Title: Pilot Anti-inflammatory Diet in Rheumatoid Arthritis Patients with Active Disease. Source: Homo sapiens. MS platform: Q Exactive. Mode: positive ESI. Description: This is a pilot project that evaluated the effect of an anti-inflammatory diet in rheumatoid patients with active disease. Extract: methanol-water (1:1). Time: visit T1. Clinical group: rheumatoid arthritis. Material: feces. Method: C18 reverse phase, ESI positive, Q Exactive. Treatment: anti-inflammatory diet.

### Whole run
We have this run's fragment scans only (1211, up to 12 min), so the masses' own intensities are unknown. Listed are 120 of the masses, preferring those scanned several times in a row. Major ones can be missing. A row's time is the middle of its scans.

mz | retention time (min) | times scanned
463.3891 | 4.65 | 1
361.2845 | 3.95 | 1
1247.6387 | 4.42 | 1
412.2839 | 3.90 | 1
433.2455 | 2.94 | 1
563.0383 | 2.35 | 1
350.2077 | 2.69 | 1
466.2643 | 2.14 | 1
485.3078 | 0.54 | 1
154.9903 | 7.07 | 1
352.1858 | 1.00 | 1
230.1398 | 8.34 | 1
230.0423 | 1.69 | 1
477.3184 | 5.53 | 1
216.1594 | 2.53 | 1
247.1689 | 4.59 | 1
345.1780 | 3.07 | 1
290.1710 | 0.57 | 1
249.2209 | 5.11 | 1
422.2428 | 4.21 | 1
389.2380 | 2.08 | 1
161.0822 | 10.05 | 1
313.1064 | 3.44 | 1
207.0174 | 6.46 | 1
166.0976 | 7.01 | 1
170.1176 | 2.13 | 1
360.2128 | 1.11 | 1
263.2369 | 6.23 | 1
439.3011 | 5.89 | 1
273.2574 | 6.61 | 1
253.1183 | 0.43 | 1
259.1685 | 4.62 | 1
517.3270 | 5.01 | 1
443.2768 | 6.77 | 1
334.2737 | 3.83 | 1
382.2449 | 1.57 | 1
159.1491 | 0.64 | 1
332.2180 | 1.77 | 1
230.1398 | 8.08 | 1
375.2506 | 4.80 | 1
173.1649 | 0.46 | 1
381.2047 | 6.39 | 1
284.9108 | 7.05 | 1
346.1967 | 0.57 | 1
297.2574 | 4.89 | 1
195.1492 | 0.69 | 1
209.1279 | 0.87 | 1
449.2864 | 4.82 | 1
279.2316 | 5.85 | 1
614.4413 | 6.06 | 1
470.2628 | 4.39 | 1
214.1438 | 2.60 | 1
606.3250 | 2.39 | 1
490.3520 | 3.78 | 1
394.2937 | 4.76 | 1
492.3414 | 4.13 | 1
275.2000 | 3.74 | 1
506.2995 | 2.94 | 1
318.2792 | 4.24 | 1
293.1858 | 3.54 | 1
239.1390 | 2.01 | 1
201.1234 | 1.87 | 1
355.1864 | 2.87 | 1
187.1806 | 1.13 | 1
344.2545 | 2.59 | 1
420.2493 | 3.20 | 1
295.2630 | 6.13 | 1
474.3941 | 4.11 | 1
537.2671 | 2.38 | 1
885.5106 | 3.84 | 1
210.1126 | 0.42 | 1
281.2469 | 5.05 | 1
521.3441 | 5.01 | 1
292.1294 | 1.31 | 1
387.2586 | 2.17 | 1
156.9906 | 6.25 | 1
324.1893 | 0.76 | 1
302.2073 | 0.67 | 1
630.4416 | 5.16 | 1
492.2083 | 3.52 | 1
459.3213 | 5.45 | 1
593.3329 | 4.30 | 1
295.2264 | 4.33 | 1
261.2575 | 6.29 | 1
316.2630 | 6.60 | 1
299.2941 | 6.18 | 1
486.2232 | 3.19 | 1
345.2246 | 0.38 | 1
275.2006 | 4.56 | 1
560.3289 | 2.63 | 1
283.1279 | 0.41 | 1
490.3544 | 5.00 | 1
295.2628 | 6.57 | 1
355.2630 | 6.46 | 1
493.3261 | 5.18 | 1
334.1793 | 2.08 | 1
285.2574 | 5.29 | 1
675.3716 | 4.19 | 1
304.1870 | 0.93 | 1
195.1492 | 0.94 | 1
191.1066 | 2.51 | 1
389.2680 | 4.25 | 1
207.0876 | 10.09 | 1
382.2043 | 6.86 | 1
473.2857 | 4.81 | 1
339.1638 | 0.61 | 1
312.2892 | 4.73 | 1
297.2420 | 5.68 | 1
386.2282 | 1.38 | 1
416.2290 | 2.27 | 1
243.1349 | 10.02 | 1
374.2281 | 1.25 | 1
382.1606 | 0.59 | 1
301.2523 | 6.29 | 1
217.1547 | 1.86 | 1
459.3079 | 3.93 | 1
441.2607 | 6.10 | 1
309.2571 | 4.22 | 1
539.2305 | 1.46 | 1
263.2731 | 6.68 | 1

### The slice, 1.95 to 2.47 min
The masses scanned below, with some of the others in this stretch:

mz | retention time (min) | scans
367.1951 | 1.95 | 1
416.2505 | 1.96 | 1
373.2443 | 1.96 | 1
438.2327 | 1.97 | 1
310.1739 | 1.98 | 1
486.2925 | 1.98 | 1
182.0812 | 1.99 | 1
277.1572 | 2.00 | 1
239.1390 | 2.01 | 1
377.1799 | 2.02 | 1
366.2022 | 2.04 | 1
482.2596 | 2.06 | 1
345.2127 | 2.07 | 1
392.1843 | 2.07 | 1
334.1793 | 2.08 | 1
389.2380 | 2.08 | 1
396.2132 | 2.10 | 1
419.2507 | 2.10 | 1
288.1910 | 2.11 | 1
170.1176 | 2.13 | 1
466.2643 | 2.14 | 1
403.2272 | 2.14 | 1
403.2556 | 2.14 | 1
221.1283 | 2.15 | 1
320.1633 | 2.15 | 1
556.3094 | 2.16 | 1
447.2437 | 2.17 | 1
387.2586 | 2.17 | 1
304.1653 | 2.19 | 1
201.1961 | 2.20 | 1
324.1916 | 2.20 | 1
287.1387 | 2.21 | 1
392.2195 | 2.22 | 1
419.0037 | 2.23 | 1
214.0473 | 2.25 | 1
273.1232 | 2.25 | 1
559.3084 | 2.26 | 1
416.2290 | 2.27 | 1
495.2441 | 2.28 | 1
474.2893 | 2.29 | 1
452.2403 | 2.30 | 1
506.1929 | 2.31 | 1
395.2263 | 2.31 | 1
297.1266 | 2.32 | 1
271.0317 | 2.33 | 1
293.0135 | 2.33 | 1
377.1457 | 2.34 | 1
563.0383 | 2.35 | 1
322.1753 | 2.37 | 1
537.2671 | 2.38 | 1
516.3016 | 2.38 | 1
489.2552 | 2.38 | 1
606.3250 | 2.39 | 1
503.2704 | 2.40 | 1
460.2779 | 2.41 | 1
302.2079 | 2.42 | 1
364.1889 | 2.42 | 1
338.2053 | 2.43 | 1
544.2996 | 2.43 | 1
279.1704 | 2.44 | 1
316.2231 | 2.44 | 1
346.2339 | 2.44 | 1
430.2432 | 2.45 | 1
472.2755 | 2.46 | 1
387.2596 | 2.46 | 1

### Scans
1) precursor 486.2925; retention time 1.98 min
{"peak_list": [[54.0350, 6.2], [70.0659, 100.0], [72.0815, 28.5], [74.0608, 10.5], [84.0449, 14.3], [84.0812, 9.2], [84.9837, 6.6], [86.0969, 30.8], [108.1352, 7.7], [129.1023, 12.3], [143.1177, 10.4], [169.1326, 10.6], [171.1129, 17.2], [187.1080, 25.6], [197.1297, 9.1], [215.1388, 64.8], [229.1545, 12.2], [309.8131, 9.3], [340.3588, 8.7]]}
Ion C22H40N5O7+, likely [M+H]+ of C22H39N5O7; structure open.
Fragment ions:
- 70.0659 C4H8N+
- 72.0815 C4H10N+
- 74.0608 C3H8NO+
- 84.0449 C4H6NO+
- 84.0812 C5H10N+
- 86.0969 C5H12N+
- 129.1023 C6H13N2O+
- 143.1177 C7H15N2O+
- 171.1129 C8H15N2O2+
- 187.1080 C8H15N2O3+
- 197.1297 C10H17N2O2+
- 215.1388 C10H19N2O3+
- 229.1545 C11H21N2O3+

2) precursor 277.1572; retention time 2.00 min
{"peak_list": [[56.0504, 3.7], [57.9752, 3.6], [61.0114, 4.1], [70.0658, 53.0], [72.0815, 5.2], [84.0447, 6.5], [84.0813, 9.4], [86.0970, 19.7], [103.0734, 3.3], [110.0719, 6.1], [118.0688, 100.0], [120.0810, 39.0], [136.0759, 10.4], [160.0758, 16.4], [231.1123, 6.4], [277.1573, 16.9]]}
Ion C12H25N2O3S+, likely [M+H]+ of C12H24N2O3S; structure open.
Fragment ions:
- 61.0114 C2H5S+
- 70.0658 C4H8N+
- 72.0815 C4H10N+
- 84.0447 C4H6NO+
- 84.0813 C5H10N+
- 86.0970 C5H12N+
- 118.0688 C5H12NS+
- 120.0810 C8H10N+
- 136.0759 C8H10NO+
- 277.1573 C12H25N2O3S+ (precursor)

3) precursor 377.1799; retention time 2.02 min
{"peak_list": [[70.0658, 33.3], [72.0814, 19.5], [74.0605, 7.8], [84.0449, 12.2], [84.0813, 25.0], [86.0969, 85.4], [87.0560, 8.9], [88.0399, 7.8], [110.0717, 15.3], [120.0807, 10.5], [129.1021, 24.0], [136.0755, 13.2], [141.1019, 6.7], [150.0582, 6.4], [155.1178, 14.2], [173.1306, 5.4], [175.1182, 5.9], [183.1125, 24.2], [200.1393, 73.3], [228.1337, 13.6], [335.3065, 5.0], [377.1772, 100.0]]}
Fragments with one fitting formula: 120.0807 C8H10N+, 88.0399 C3H6NO2+, 87.0560 C3H7N2O+, 86.0969 C5H12N+, 84.0813 C5H10N+, 84.0449 C4H6NO+, 74.0605 C3H8NO+, 72.0814 C4H10N+, 70.0658 C4H8N+. Possible markers: 86.0969 (leucine or isoleucine immonium), 84.0813 (lysine or pipecolate immonium), 70.0658 (proline immonium).

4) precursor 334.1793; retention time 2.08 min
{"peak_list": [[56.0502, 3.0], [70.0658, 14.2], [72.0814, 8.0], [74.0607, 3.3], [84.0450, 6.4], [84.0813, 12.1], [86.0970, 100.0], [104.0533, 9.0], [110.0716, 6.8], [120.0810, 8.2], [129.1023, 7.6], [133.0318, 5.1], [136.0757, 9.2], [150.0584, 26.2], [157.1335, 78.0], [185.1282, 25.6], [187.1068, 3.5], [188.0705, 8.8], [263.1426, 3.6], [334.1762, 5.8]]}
Ion C14H28N3O4S+, likely [M+H]+ of C14H27N3O4S; structure open.
Fragment ions:
- 70.0658 C4H8N+
- 72.0814 C4H10N+
- 84.0450 C4H6NO+
- 84.0813 C5H10N+
- 86.0970 C5H12N+
- 104.0533 C4H10NS+
- 110.0716 C5H8N3+
- 120.0810 C8H10N+
- 129.1023 C6H13N2O+
- 133.0318 C5H9O2S+
- 136.0757 C8H10NO+
- 150.0584 C5H12NO2S+
- 157.1335 C8H17N2O+
- 185.1282 C9H17N2O2+
- 334.1762 C14H28N3O4S+ (precursor)

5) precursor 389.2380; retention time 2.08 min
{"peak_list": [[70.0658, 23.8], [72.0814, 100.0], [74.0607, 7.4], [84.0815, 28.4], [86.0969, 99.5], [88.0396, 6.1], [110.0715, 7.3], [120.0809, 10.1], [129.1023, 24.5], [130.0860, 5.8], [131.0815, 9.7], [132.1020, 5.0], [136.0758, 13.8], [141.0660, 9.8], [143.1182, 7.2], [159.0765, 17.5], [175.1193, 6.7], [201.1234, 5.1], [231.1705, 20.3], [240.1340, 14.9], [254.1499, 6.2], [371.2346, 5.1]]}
Ion C17H33N4O6+, likely [M+H]+ of C17H32N4O6; structure open.
Fragment ions:
- 70.0658 C4H8N+
- 72.0814 C4H10N+
- 74.0607 C3H8NO+
- 84.0815 C5H10N+
- 86.0969 C5H12N+
- 88.0396 C3H6NO2+
- 110.0715 C5H8N3+
- 120.0809 C8H10N+
- 129.1023 C6H13N2O+
- 130.0860 C6H12NO2+
- 131.0815 C5H11N2O2+
- 132.1020 C6H14NO2+
- 136.0758 C8H10NO+
- 141.0660 C6H9N2O2+
- 143.1182 C7H15N2O+
- 159.0765 C6H11N2O3+
- 175.1193 C6H15N4O2+
- 201.1234 C9H17N2O3+
- 231.1705 C11H23N2O3+
- 240.1340 C11H18N3O3+
- 254.1499 C12H20N3O3+

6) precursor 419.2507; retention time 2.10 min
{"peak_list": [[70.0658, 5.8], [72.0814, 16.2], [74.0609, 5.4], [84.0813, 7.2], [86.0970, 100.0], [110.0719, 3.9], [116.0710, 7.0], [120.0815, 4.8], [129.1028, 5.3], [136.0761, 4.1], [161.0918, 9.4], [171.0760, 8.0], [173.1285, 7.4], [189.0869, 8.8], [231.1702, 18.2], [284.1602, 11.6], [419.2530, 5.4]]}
Ion C18H35N4O7+, likely [M+H]+ of C18H34N4O7; structure open.
Fragment ions:
- 70.0658 C4H8N+
- 72.0814 C4H10N+
- 74.0609 C3H8NO+
- 84.0813 C5H10N+
- 86.0970 C5H12N+
- 116.0710 C5H10NO2+
- 120.0815 C8H10N+
- 129.1028 C6H13N2O+
- 136.0761 C8H10NO+
- 161.0918 C6H13N2O3+
- 171.0760 C7H11N2O3+
- 173.1285 C8H17N2O2+
- 189.0869 C7H13N2O4+
- 231.1702 C11H23N2O3+
- 284.1602 C13H22N3O4+
- 419.2530 C18H35N4O7+ (precursor)
Structure candidates for C18H34N4O7 [M+H]+, most likely first:
- CC(C)CC(NC(=O)C(CO)NC(=O)C(N)C(C)O)C(=O)NC(C(=O)O)C(C)C (in silico) 0.06
- CCC(C)C(NC(=O)C(CO)NC(=O)C(N)C(C)O)C(=O)NC(C(=O)O)C(C)C (in silico) 0.05
- other 0.89

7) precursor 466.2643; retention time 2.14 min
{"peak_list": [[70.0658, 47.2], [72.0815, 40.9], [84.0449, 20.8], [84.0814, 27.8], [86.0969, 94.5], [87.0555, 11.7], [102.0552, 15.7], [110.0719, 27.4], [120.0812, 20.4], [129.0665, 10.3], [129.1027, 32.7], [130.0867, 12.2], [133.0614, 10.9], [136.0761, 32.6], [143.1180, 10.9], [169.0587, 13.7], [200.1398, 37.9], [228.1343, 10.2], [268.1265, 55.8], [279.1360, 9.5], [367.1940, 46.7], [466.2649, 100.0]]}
Fragments with one fitting formula: 143.1180 C7H15N2O+, 136.0761 C8H10NO+, 130.0867 C6H12NO2+, 129.1027 C6H13N2O+, 129.0665 C5H9N2O2+, 120.0812 C8H10N+, 102.0552 C4H8NO2+, 87.0555 C3H7N2O+, 86.0969 C5H12N+, 84.0814 C5H10N+, 84.0449 C4H6NO+, 72.0815 C4H10N+, 70.0658 C4H8N+. Possible markers: 136.0761 (tyrosine immonium), 120.0812 (phenylalanine immonium), 86.0969 (leucine or isoleucine immonium).

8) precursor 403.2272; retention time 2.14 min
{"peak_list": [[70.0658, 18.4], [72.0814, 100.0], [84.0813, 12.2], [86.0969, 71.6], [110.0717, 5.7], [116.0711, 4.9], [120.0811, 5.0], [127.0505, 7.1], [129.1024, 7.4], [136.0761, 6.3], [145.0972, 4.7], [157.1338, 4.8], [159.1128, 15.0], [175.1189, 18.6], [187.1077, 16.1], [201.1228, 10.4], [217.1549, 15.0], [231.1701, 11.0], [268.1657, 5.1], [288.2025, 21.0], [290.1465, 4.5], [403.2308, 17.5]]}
Ion C16H31N6O6+, likely [M+H]+ of C16H30N6O6; structure open.
Fragment ions:
- 70.0658 C4H8N+
- 72.0814 C4H10N+
- 84.0813 C5H10N+
- 86.0969 C5H12N+
- 110.0717 C5H8N3+
- 116.0711 C5H10NO2+
- 120.0811 C8H10N+
- 127.0505 C5H7N2O2+
- 129.1024 C6H13N2O+
- 136.0761 C8H10NO+
- 145.0972 C6H13N2O2+
- 157.1338 C8H17N2O+
- 159.1128 C7H15N2O2+
- 175.1189 C6H15N4O2+
- 187.1077 C8H15N2O3+
- 201.1228 C9H17N2O3+
- 217.1549 C10H21N2O3+
- 231.1701 C11H23N2O3+
- 268.1657 C13H22N3O3+
- 288.2025 C12H26N5O3+
- 290.1465 C10H20N5O5+
- 403.2308 C16H31N6O6+ (precursor)
Structure candidates for C16H30N6O6 [M+H]+, most likely first:
- Asp-Ile-Arg, CCC(C)C(NC(=O)C(N)CC(=O)O)C(=O)NC(CCCN=C(N)N)C(=O)O 0.07
- aspartylleucylarginine, CC(C)CC(NC(=O)C(N)CC(=O)O)C(=O)NC(CCCN=C(N)N)C(=O)O 0.03
- other 0.90

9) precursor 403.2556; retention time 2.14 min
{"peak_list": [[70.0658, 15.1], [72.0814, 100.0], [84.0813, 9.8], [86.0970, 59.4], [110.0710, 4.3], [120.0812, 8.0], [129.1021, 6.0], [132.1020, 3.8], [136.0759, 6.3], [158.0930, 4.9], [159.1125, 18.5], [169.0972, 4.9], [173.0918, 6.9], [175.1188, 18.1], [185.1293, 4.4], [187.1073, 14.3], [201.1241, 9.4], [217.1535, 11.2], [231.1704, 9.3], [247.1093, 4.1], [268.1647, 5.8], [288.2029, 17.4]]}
Ion C18H35N4O6+, likely [M+H]+ of C18H34N4O6; structure open.
Fragment ions:
- 70.0658 C4H8N+
- 72.0814 C4H10N+
- 84.0813 C5H10N+
- 86.0970 C5H12N+
- 110.0710 C5H8N3+
- 120.0812 C8H10N+
- 129.1021 C6H13N2O+
- 136.0759 C8H10NO+
- 158.0930 C6H12N3O2+
- 159.1125 C7H15N2O2+
- 169.0972 C8H13N2O2+
- 173.0918 C7H13N2O3+
- 175.1188 C6H15N4O2+
- 185.1293 C9H17N2O2+
- 187.1073 C8H15N2O3+
- 201.1241 C9H17N2O3+
- 231.1704 C11H23N2O3+
- 268.1647 C13H22N3O3+

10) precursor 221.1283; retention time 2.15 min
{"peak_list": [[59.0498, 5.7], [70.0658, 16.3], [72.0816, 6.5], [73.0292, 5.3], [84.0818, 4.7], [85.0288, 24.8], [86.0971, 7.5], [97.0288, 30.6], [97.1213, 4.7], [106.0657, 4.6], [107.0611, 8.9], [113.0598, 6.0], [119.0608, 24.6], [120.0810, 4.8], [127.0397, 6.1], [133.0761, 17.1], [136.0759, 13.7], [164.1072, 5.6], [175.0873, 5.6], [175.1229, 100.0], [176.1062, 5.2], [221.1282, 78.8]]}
Composition C12H17N2O2+; not identified further.
Fragment ions:
- 59.0498 C3H7O+
- 70.0658 C4H8N+
- 72.0816 C4H10N+
- 73.0292 C3H5O2+
- 84.0818 C5H10N+
- 85.0288 C4H5O2+
- 86.0971 C5H12N+
- 97.0288 C5H5O2+
- 106.0657 C7H8N+
- 107.0611 C6H7N2+
- 113.0598 C6H9O2+
- 119.0608 C7H7N2+
- 120.0810 C8H10N+
- 133.0761 C8H9N2+ (loss of C4H8O2)
- 136.0759 C8H10NO+ (loss of C4H7NO)
- 164.1072 C10H14NO+ (loss of C2H3NO)
- 175.0873 C10H11N2O+ (loss of C2H6O)
- 175.1229 C11H15N2+ (loss of CH2O2)
- 221.1282 C12H17N2O2+ (precursor)

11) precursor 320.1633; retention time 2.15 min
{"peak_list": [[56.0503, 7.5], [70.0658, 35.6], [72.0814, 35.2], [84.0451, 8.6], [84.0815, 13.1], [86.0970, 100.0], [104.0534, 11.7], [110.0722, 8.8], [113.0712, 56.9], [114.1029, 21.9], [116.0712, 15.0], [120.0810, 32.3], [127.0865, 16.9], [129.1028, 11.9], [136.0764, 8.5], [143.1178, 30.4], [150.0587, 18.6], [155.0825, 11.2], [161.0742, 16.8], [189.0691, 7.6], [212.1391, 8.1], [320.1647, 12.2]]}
Best ion formula, uncertain: C13H26N3O4S+.
Fragment ions:
- 56.0503 C3H6N+
- 70.0658 C4H8N+
- 72.0814 C4H10N+
- 84.0451 C4H6NO+
- 84.0815 C5H10N+
- 86.0970 C5H12N+
- 104.0534 C4H10NS+
- 110.0722 C5H8N3+
- 113.0712 C5H9N2O+
- 114.1029 C5H12N3+
- 116.0712 C5H10NO2+
- 120.0810 C8H10N+
- 127.0865 C6H11N2O+
- 129.1028 C6H13N2O+
- 136.0764 C8H10NO+
- 143.1178 C7H15N2O+
- 150.0587 C5H12NO2S+
- 155.0825 C7H11N2O2+
- 161.0742 C6H13N2OS+
- 189.0691 C7H13N2O2S+
- 212.1391 C10H18N3O2+
- 320.1647 C13H26N3O4S+ (precursor)
Structure candidates for C13H25N3O4S [M+H]+, most likely first:
- Gly-Met-Ile, CCC(C)C(NC(=O)C(CCSC)NC(=O)CN)C(=O)O 0.12
- other 0.88

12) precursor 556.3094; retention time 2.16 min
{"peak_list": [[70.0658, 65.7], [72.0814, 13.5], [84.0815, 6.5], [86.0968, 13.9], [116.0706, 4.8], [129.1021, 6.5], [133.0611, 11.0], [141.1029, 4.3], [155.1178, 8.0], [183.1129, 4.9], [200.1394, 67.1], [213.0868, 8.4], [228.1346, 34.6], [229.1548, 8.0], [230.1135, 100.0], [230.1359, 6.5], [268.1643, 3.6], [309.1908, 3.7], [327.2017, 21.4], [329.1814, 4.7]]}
Ion C24H42N7O8+, likely [M+H]+ of C24H41N7O8; structure open.
Fragment ions:
- 70.0658 C4H8N+
- 72.0814 C4H10N+
- 84.0815 C5H10N+
- 86.0968 C5H12N+
- 116.0706 C5H10NO2+
- 129.1021 C6H13N2O+
- 133.0611 C4H9N2O3+
- 141.1029 C7H13N2O+
- 155.1178 C8H15N2O+
- 183.1129 C9H15N2O2+
- 200.1394 C9H18N3O2+
- 213.0868 C9H13N2O4+
- 228.1346 C10H18N3O3+
- 229.1548 C11H21N2O3+
- 230.1135 C9H16N3O4+
- 230.1359 C7H16N7O2+
- 329.1814 C14H25N4O5+
Structure candidates for C24H41N7O8 [M+H]+, most likely first:
- CCC(C)C(NC(=O)C(N)CC(N)=O)C(=O)NC(C(=O)N1CCCC1C(=O)NC(CC(N)=O)C(=O)O)C(C)C (in silico) 0.12
- CC(C)CC(NC(=O)C(N)CC(N)=O)C(=O)NC(C(=O)N1CCCC1C(=O)NC(CC(N)=O)C(=O)O)C(C)C (in silico) 0.03
- other 0.85

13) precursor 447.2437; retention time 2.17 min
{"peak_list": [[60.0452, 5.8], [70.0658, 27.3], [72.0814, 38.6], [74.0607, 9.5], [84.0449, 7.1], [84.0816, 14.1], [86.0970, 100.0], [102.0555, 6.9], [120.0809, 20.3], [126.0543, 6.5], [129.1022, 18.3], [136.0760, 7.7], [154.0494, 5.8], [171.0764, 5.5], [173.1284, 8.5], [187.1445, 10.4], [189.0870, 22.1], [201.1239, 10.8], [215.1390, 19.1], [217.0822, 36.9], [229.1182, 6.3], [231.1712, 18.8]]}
Ion C19H35N4O8+, likely [M+H]+ of C19H34N4O8; structure open.
Fragment ions:
- 60.0452 C2H6NO+
- 70.0658 C4H8N+
- 72.0814 C4H10N+
- 74.0607 C3H8NO+
- 84.0449 C4H6NO+
- 84.0816 C5H10N+
- 86.0970 C5H12N+
- 102.0555 C4H8NO2+
- 120.0809 C8H10N+
- 126.0543 C6H8NO2+
- 129.1022 C6H13N2O+
- 136.0760 C8H10NO+
- 154.0494 C7H8NO3+
- 171.0764 C7H11N2O3+
- 173.1284 C8H17N2O2+
- 187.1445 C9H19N2O2+
- 189.0870 C7H13N2O4+
- 201.1239 C9H17N2O3+
- 215.1390 C10H19N2O3+
- 217.0822 C8H13N2O5+
- 229.1182 C10H17N2O4+
- 231.1712 C11H23N2O3+

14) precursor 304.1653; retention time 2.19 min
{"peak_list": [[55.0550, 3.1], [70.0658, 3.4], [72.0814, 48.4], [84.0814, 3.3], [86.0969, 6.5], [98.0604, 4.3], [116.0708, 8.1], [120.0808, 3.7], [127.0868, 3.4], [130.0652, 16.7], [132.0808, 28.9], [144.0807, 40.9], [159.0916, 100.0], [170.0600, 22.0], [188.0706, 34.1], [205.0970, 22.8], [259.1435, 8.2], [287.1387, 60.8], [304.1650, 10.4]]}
Likely tryptophylvaline, CC(C)C(NC(=O)C(N)Cc1c[nH]c2ccccc12)C(=O)O or a close isomer (C16H21N3O3, [M+H]+).
Fragment ions:
- 72.0814 C4H10N+
- 86.0969 C5H12N+
- 98.0604 C5H8NO+
- 116.0708 C5H10NO2+
- 130.0652 C9H8N+
- 132.0808 C9H10N+
- 144.0807 C10H10N+
- 159.0916 C10H11N2+
- 170.0600 C11H8NO+
- 188.0706 C11H10NO2+
- 205.0970 C11H13N2O2+ (loss of C5H9NO)
- 259.1435 C15H19N2O2+ (loss of CH3NO)
- 287.1387 C16H19N2O3+ (loss of NH3)
- 304.1650 C16H22N3O3+ (precursor)

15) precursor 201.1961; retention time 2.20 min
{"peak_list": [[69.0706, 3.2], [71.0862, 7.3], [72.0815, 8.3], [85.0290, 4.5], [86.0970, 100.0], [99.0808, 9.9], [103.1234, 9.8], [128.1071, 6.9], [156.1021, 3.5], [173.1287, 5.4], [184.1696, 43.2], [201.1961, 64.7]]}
Level 2: C11H24N2O | [M+H]+ | CCCCCC(=O)NCCCCCN.
Fragment ions:
- 69.0706 C5H9+
- 71.0862 C5H11+ (piece *CCCCC)
- 86.0970 C5H12N+ (piece *CCCCCN)
- 99.0808 C6H11O+ (piece *C(=O)CCCCC)
- 103.1234 C5H15N2+ (piece *NCCCCCN)
- 128.1071 C7H14NO+ (piece *CNC(=O)CCCCC)
- 184.1696 C11H22NO+ (loss of NH3)
- 201.1961 C11H25N2O+ (precursor)

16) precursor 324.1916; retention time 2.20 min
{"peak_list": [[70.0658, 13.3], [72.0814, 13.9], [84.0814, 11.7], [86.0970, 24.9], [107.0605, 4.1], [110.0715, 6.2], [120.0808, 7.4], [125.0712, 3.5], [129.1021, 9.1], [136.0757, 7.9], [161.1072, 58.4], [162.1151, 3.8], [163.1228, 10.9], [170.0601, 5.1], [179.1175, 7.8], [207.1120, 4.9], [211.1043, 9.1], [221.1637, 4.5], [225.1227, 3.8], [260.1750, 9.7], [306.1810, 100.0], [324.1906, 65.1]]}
Ion C16H26N3O4+, likely [M+H]+ of C16H25N3O4; structure open.
Fragment ions:
- 70.0658 C4H8N+
- 72.0814 C4H10N+
- 84.0814 C5H10N+
- 86.0970 C5H12N+
- 107.0605 C6H7N2+
- 110.0715 C5H8N3+
- 120.0808 C8H10N+
- 129.1021 C6H13N2O+
- 136.0757 C8H10NO+
- 161.1072 C10H13N2+
- 163.1228 C10H15N2+
- 170.0601 C11H8NO+
- 179.1175 C10H15N2O+
- 260.1750 C15H22N3O+ (loss of CH2O2 + H2O)
- 306.1810 C16H24N3O3+ (loss of H2O)
- 324.1906 C16H26N3O4+ (precursor)

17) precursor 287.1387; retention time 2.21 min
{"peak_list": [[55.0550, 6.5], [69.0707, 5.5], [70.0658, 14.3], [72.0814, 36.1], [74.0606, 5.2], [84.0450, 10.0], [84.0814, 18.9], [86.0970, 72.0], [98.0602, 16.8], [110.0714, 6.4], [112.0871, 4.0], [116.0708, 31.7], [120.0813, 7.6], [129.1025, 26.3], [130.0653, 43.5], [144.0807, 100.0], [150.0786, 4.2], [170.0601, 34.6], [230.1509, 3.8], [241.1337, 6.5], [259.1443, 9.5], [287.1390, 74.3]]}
Comes out with scan 14, and together they fit one molecule, C16H21N3O3, as [M+H]+ there and [M+H-NH3]+ here. So this ion is probably C16H19N2O3+.
Fragment ions:
- 55.0550 C4H7+
- 69.0707 C5H9+
- 70.0658 C4H8N+
- 72.0814 C4H10N+
- 74.0606 C3H8NO+
- 84.0450 C4H6NO+
- 84.0814 C5H10N+
- 86.0970 C5H12N+
- 98.0602 C5H8NO+
- 116.0708 C5H10NO2+
- 120.0813 C8H10N+
- 129.1025 C6H13N2O+
- 130.0653 C9H8N+
- 144.0807 C10H10N+
- 170.0601 C11H8NO+
- 241.1337 C15H17N2O+ (loss of CH2O2)
- 259.1443 C15H19N2O2+ (loss of CO)
- 287.1390 C16H19N2O3+ (precursor)

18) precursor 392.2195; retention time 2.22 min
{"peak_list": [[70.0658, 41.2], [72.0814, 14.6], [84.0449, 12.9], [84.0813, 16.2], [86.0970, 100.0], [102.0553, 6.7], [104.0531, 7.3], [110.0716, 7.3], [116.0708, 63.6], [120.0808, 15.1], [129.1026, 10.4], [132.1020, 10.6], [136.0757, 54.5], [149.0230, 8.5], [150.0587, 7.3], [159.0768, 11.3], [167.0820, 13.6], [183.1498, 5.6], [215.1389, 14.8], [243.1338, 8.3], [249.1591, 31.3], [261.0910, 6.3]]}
Ion C20H30N3O5+, likely [M+H]+ of C20H29N3O5; structure open. A better scan would help confirm this.
Fragment ions:
- 70.0658 C4H8N+
- 72.0814 C4H10N+
- 84.0449 C4H6NO+
- 84.0813 C5H10N+
- 86.0970 C5H12N+
- 102.0553 C4H8NO2+
- 110.0716 C5H8N3+
- 116.0708 C5H10NO2+
- 120.0808 C8H10N+
- 129.1026 C6H13N2O+
- 132.1020 C6H14NO2+
- 136.0757 C8H10NO+
- 149.0230 C8H5O3+
- 159.0768 C6H11N2O3+
- 167.0820 C8H11N2O2+
- 183.1498 C10H19N2O+
- 215.1389 C10H19N2O3+
- 243.1338 C11H19N2O4+
- 249.1591 C14H21N2O2+

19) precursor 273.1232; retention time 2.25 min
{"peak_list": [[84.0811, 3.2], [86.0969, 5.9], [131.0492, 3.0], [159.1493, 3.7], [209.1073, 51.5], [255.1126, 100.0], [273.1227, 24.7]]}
Ion C15H17N2O3+, likely [M+H]+ of C15H16N2O3; structure open.
Fragment ions:
- 86.0969 C5H12N+
- 209.1073 C14H13N2+ (loss of CH2O2 + H2O)
- 255.1126 C15H15N2O2+ (loss of H2O)
- 273.1227 C15H17N2O3+ (precursor)

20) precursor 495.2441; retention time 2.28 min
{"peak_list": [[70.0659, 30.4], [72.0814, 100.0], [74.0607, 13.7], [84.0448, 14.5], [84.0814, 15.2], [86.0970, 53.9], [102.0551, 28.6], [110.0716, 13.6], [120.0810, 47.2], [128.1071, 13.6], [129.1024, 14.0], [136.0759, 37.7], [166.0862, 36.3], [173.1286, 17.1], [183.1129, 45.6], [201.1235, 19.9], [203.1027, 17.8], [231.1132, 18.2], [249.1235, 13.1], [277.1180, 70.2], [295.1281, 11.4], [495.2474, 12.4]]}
Ion C23H35N4O8+, likely [M+H]+ of C23H34N4O8; structure open.
Fragment ions:
- 70.0659 C4H8N+
- 72.0814 C4H10N+
- 74.0607 C3H8NO+
- 84.0448 C4H6NO+
- 84.0814 C5H10N+
- 86.0970 C5H12N+
- 102.0551 C4H8NO2+
- 110.0716 C5H8N3+
- 120.0810 C8H10N+
- 128.1071 C7H14NO+
- 129.1024 C6H13N2O+
- 136.0759 C8H10NO+
- 166.0862 C9H12NO2+
- 173.1286 C8H17N2O2+
- 183.1129 C9H15N2O2+
- 201.1235 C9H17N2O3+
- 203.1027 C8H15N2O4+
- 231.1132 C13H15N2O2+
- 249.1235 C13H17N2O3+
- 277.1180 C14H17N2O4+
- 295.1281 C14H19N2O5+
- 495.2474 C23H35N4O8+ (precursor)
Structure candidates for C23H34N4O8 [M+H]+, most likely first:
- CC(C)C(N)C(=O)NC(C(=O)NC(CCC(=O)O)C(=O)NC(Cc1ccccc1)C(=O)O)C(C)O (in silico) 0.19
- other 0.81

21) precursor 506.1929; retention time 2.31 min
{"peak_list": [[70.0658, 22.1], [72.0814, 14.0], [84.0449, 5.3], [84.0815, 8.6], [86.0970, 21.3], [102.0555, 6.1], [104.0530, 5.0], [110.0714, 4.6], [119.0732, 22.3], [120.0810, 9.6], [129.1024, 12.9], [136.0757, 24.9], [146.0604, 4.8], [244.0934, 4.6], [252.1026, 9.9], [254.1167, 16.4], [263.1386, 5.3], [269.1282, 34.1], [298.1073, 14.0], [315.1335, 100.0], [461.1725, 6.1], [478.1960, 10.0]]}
Ion C27H28N3O7+, likely [M+H]+ of C27H27N3O7; structure open.
Fragment ions:
- 70.0658 C4H8N+
- 72.0814 C4H10N+
- 84.0449 C4H6NO+
- 84.0815 C5H10N+
- 86.0970 C5H12N+
- 102.0555 C4H8NO2+
- 110.0714 C5H8N3+
- 119.0732 C8H9N+•
- 120.0810 C8H10N+
- 129.1024 C6H13N2O+
- 136.0757 C8H10NO+
- 146.0604 C9H8NO+
- 244.0934 C9H14N3O5+
- 252.1026 C16H14NO2+
- 263.1386 C14H19N2O3+
- 269.1282 C16H17N2O2+
- 298.1073 C17H16NO4+
- 315.1335 C17H19N2O4+
- 461.1725 C26H25N2O6+ (loss of CH3NO)
- 478.1960 C26H28N3O6+ (loss of CO)

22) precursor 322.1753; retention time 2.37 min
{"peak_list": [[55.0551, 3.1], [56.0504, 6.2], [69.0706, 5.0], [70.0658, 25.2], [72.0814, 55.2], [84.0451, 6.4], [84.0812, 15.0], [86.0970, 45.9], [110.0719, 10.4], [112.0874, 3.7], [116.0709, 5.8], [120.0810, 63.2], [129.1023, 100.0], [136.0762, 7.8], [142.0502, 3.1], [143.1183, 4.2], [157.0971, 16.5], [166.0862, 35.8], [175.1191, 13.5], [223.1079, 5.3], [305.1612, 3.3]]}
Tentatively Val-Gly-Phe, CC(C)C(N)C(=O)NCC(=O)NC(Cc1ccccc1)C(=O)O or a related isomer (C16H23N3O4, [M+H]+).
Fragment ions:
- 56.0504 C3H6N+
- 69.0706 C5H9+
- 70.0658 C4H8N+
- 72.0814 C4H10N+
- 84.0451 C4H6NO+
- 84.0812 C5H10N+
- 86.0970 C5H12N+
- 110.0719 C5H8N3+
- 116.0709 C5H10NO2+
- 120.0810 C8H10N+
- 129.1023 C6H13N2O+
- 136.0762 C8H10NO+
- 143.1183 C7H15N2O+
- 157.0971 C7H13N2O2+
- 166.0862 C9H12NO2+
- 223.1079 C11H15N2O3+ (loss of C5H9NO)

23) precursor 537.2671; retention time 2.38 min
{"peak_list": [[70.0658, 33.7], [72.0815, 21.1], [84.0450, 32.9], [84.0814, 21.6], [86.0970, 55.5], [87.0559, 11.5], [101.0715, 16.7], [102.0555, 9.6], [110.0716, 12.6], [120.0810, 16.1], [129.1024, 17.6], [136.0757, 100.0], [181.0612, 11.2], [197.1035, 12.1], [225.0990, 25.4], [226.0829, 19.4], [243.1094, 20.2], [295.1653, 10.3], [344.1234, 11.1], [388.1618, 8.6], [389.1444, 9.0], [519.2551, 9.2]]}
Formula candidates: C24H37N6O8+ 0.13. Fragments with one fitting formula: 136.0757 C8H10NO+, 129.1024 C6H13N2O+, 120.0810 C8H10N+, 110.0716 C5H8N3+, 102.0555 C4H8NO2+, 101.0715 C4H9N2O+, 87.0559 C3H7N2O+, 86.0970 C5H12N+, 84.0814 C5H10N+, 84.0450 C4H6NO+, 72.0815 C4H10N+, 70.0658 C4H8N+. Possible markers: 136.0757 (tyrosine immonium), 120.0810 (phenylalanine immonium), 86.0970 (leucine or isoleucine immonium).

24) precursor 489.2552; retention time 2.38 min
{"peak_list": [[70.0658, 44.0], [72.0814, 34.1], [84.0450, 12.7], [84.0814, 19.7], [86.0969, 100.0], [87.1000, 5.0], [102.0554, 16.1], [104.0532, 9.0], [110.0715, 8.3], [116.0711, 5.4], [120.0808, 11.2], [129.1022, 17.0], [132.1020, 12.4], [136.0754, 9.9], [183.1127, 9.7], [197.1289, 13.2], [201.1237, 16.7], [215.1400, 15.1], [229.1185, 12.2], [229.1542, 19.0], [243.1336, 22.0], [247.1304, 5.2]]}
Ion C21H37N4O9+, likely [M+H]+ of C21H36N4O9; structure open.
Fragment ions:
- 70.0658 C4H8N+
- 72.0814 C4H10N+
- 84.0450 C4H6NO+
- 84.0814 C5H10N+
- 86.0969 C5H12N+
- 102.0554 C4H8NO2+
- 110.0715 C5H8N3+
- 116.0711 C5H10NO2+
- 120.0808 C8H10N+
- 129.1022 C6H13N2O+
- 132.1020 C6H14NO2+
- 136.0754 C8H10NO+
- 183.1127 C9H15N2O2+
- 197.1289 C10H17N2O2+
- 201.1237 C9H17N2O3+
- 215.1400 C10H19N2O3+
- 229.1185 C10H17N2O4+
- 229.1542 C11H21N2O3+
- 243.1336 C11H19N2O4+

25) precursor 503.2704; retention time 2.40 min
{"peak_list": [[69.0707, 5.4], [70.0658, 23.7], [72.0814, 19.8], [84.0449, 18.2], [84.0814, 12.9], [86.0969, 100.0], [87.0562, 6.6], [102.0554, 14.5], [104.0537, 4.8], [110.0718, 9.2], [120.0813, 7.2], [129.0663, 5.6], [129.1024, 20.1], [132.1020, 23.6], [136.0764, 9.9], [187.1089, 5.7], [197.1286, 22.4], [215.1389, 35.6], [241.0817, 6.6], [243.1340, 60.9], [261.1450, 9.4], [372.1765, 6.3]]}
Ion C22H39N4O9+, likely [M+H]+ of C22H38N4O9; structure open.
Fragment ions:
- 69.0707 C5H9+
- 70.0658 C4H8N+
- 72.0814 C4H10N+
- 84.0449 C4H6NO+
- 84.0814 C5H10N+
- 86.0969 C5H12N+
- 87.0562 C3H7N2O+
- 102.0554 C4H8NO2+
- 110.0718 C5H8N3+
- 120.0813 C8H10N+
- 129.0663 C5H9N2O2+
- 129.1024 C6H13N2O+
- 132.1020 C6H14NO2+
- 136.0764 C8H10NO+
- 187.1089 C8H15N2O3+
- 197.1286 C10H17N2O2+
- 215.1389 C10H19N2O3+
- 241.0817 C10H13N2O5+
- 243.1340 C11H19N2O4+
- 261.1450 C11H21N2O5+
- 372.1765 C16H26N3O7+
Structure candidates for C22H38N4O9 [M+H]+, most likely first:
- CC(C)CC(N)C(=O)NC(CCC(=O)O)C(=O)NC(CCC(=O)O)C(=O)NC(CC(C)C)C(=O)O 0.13
- other 0.87

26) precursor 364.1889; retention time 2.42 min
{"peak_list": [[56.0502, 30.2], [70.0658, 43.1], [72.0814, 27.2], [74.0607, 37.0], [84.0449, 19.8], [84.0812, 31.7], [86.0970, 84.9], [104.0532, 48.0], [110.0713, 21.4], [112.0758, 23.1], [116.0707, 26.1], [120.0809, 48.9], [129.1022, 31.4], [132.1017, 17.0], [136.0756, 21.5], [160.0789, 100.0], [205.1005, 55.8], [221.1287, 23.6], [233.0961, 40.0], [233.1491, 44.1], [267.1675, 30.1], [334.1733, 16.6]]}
Formula candidates: C15H30N3O5S+ 0.37. Fragments with one fitting formula: 129.1022 C6H13N2O+, 120.0809 C8H10N+, 116.0707 C5H10NO2+, 112.0758 C6H10NO+, 110.0713 C5H8N3+, 86.0970 C5H12N+, 84.0812 C5H10N+, 84.0449 C4H6NO+, 74.0607 C3H8NO+, 72.0814 C4H10N+, 70.0658 C4H8N+, 56.0502 C3H6N+. Possible markers: 120.0809 (phenylalanine immonium), 110.0713 (histidine immonium), 86.0970 (leucine or isoleucine immonium).

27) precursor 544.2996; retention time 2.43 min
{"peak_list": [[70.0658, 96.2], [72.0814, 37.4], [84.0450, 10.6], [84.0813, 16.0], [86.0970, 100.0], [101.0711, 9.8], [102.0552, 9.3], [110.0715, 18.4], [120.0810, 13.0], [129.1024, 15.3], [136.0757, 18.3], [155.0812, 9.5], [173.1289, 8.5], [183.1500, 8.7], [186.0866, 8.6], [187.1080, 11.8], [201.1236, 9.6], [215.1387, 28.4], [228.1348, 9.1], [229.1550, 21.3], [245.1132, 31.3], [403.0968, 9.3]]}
Best ion formula, uncertain: C24H42N5O9+.
Fragment ions:
- 70.0658 C4H8N+
- 72.0814 C4H10N+
- 84.0450 C4H6NO+
- 84.0813 C5H10N+
- 86.0970 C5H12N+
- 101.0711 C4H9N2O+
- 102.0552 C4H8NO2+
- 110.0715 C5H8N3+
- 120.0810 C8H10N+
- 129.1024 C6H13N2O+
- 136.0757 C8H10NO+
- 155.0812 C7H11N2O2+
- 173.1289 C8H17N2O2+
- 183.1500 C10H19N2O+
- 186.0866 C7H12N3O3+
- 187.1080 C8H15N2O3+
- 201.1236 C9H17N2O3+
- 215.1387 C10H19N2O3+
- 228.1348 C10H18N3O3+
- 229.1550 C11H21N2O3+
- 245.1132 C10H17N2O5+

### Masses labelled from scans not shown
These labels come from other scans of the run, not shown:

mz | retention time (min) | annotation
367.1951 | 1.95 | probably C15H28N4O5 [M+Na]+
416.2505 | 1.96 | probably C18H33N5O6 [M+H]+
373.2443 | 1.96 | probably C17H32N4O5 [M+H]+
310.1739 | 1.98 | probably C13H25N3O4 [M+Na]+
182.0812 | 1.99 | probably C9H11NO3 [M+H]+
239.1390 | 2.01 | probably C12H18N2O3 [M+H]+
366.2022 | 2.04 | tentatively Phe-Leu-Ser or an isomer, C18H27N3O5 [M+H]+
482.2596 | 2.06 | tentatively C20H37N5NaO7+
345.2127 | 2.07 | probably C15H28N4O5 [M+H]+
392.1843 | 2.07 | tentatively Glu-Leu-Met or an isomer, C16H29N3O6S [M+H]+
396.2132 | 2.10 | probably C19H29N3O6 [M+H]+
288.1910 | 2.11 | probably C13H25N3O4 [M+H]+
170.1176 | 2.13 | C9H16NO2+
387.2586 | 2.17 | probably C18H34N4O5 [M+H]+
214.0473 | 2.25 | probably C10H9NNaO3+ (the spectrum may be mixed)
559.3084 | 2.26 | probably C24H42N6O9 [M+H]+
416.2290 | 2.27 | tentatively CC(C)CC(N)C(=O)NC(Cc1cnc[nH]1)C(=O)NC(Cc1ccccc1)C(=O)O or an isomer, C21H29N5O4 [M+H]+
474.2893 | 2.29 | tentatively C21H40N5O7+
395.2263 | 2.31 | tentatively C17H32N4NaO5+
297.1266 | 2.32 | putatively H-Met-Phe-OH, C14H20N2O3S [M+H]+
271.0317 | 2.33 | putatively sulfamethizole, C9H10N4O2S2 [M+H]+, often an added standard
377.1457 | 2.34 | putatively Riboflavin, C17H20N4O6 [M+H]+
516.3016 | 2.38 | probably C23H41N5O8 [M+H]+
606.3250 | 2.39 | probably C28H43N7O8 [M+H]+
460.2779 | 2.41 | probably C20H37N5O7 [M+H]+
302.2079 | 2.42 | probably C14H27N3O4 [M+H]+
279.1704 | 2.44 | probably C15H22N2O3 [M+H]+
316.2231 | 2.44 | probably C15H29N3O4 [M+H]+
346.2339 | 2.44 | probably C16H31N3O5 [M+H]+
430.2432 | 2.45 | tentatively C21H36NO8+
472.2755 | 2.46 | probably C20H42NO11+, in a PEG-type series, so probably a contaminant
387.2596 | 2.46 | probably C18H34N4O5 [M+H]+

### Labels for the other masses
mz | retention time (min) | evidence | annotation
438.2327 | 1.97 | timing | probably [M+Na]+ of the molecule that gives 416.2505 (C18H33N5O6)
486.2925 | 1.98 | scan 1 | probably C22H39N5O7 [M+H]+
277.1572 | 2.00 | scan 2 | probably C12H24N2O3S [M+H]+
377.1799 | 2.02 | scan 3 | no label
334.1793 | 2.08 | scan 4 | probably C14H27N3O4S [M+H]+
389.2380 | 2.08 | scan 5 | probably C17H32N4O6 [M+H]+
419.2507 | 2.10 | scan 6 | probably C18H34N4O7 [M+H]+
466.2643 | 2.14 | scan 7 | no label
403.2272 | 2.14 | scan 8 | probably C16H30N6O6 [M+H]+
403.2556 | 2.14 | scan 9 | probably C18H34N4O6 [M+H]+
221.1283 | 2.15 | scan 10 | C12H17N2O2+
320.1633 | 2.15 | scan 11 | tentatively C13H26N3O4S+
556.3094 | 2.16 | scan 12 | probably C24H41N7O8 [M+H]+
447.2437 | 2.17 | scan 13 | probably C19H34N4O8 [M+H]+
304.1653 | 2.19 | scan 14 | likely tryptophylvaline or an isomer, C16H21N3O3 [M+H]+
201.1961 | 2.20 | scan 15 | putatively CCCCCC(=O)NCCCCCN, C11H24N2O [M+H]+
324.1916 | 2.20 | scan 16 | probably C16H25N3O4 [M+H]+
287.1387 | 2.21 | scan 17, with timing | probably [M+H-NH3]+ of the molecule that gives 304.1653 (likely tryptophylvaline or an isomer)
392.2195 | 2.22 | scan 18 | probably C20H29N3O5 [M+H]+
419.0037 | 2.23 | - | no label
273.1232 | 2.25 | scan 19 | probably C15H16N2O3 [M+H]+
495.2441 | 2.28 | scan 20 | probably C23H34N4O8 [M+H]+
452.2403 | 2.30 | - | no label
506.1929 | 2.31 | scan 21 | probably C27H27N3O7 [M+H]+
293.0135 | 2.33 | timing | probably [M+Na]+ of the molecule that gives 271.0317 (putatively sulfamethizole), often an added standard
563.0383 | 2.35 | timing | probably [2M+Na]+ of the molecule that gives 271.0317 (putatively sulfamethizole), often an added standard
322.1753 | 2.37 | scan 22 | tentatively Val-Gly-Phe or an isomer, C16H23N3O4 [M+H]+
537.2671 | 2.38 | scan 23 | no label
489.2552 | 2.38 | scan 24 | probably C21H36N4O9 [M+H]+
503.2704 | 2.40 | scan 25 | probably C22H38N4O9 [M+H]+
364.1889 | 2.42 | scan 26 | no label
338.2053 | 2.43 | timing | probably [M+Na]+ of the molecule that gives 316.2231 (C15H29N3O4)
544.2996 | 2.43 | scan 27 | tentatively C24H42N5O9+

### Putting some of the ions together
- At 1.96 min, 2 masses probably come from one molecule, C18H33N5O6: 416.2505 [M+H]+ and 438.2327 [M+Na]+.
- At 2.19 min, 2 masses probably come from one molecule, likely tryptophylvaline or an isomer (C16H21N3O3): 304.1653 [M+H]+ and 287.1387 [M+H-NH3]+.
- At 2.33 min, 3 masses probably come from one molecule, putatively sulfamethizole (C9H10N4O2S2), often an added standard: 271.0317 [M+H]+, 293.0135 [M+Na]+ and 563.0383 [2M+Na]+.
- At 2.44 min, 2 masses probably come from one molecule, C15H29N3O4: 316.2231 [M+H]+ and 338.2053 [M+Na]+.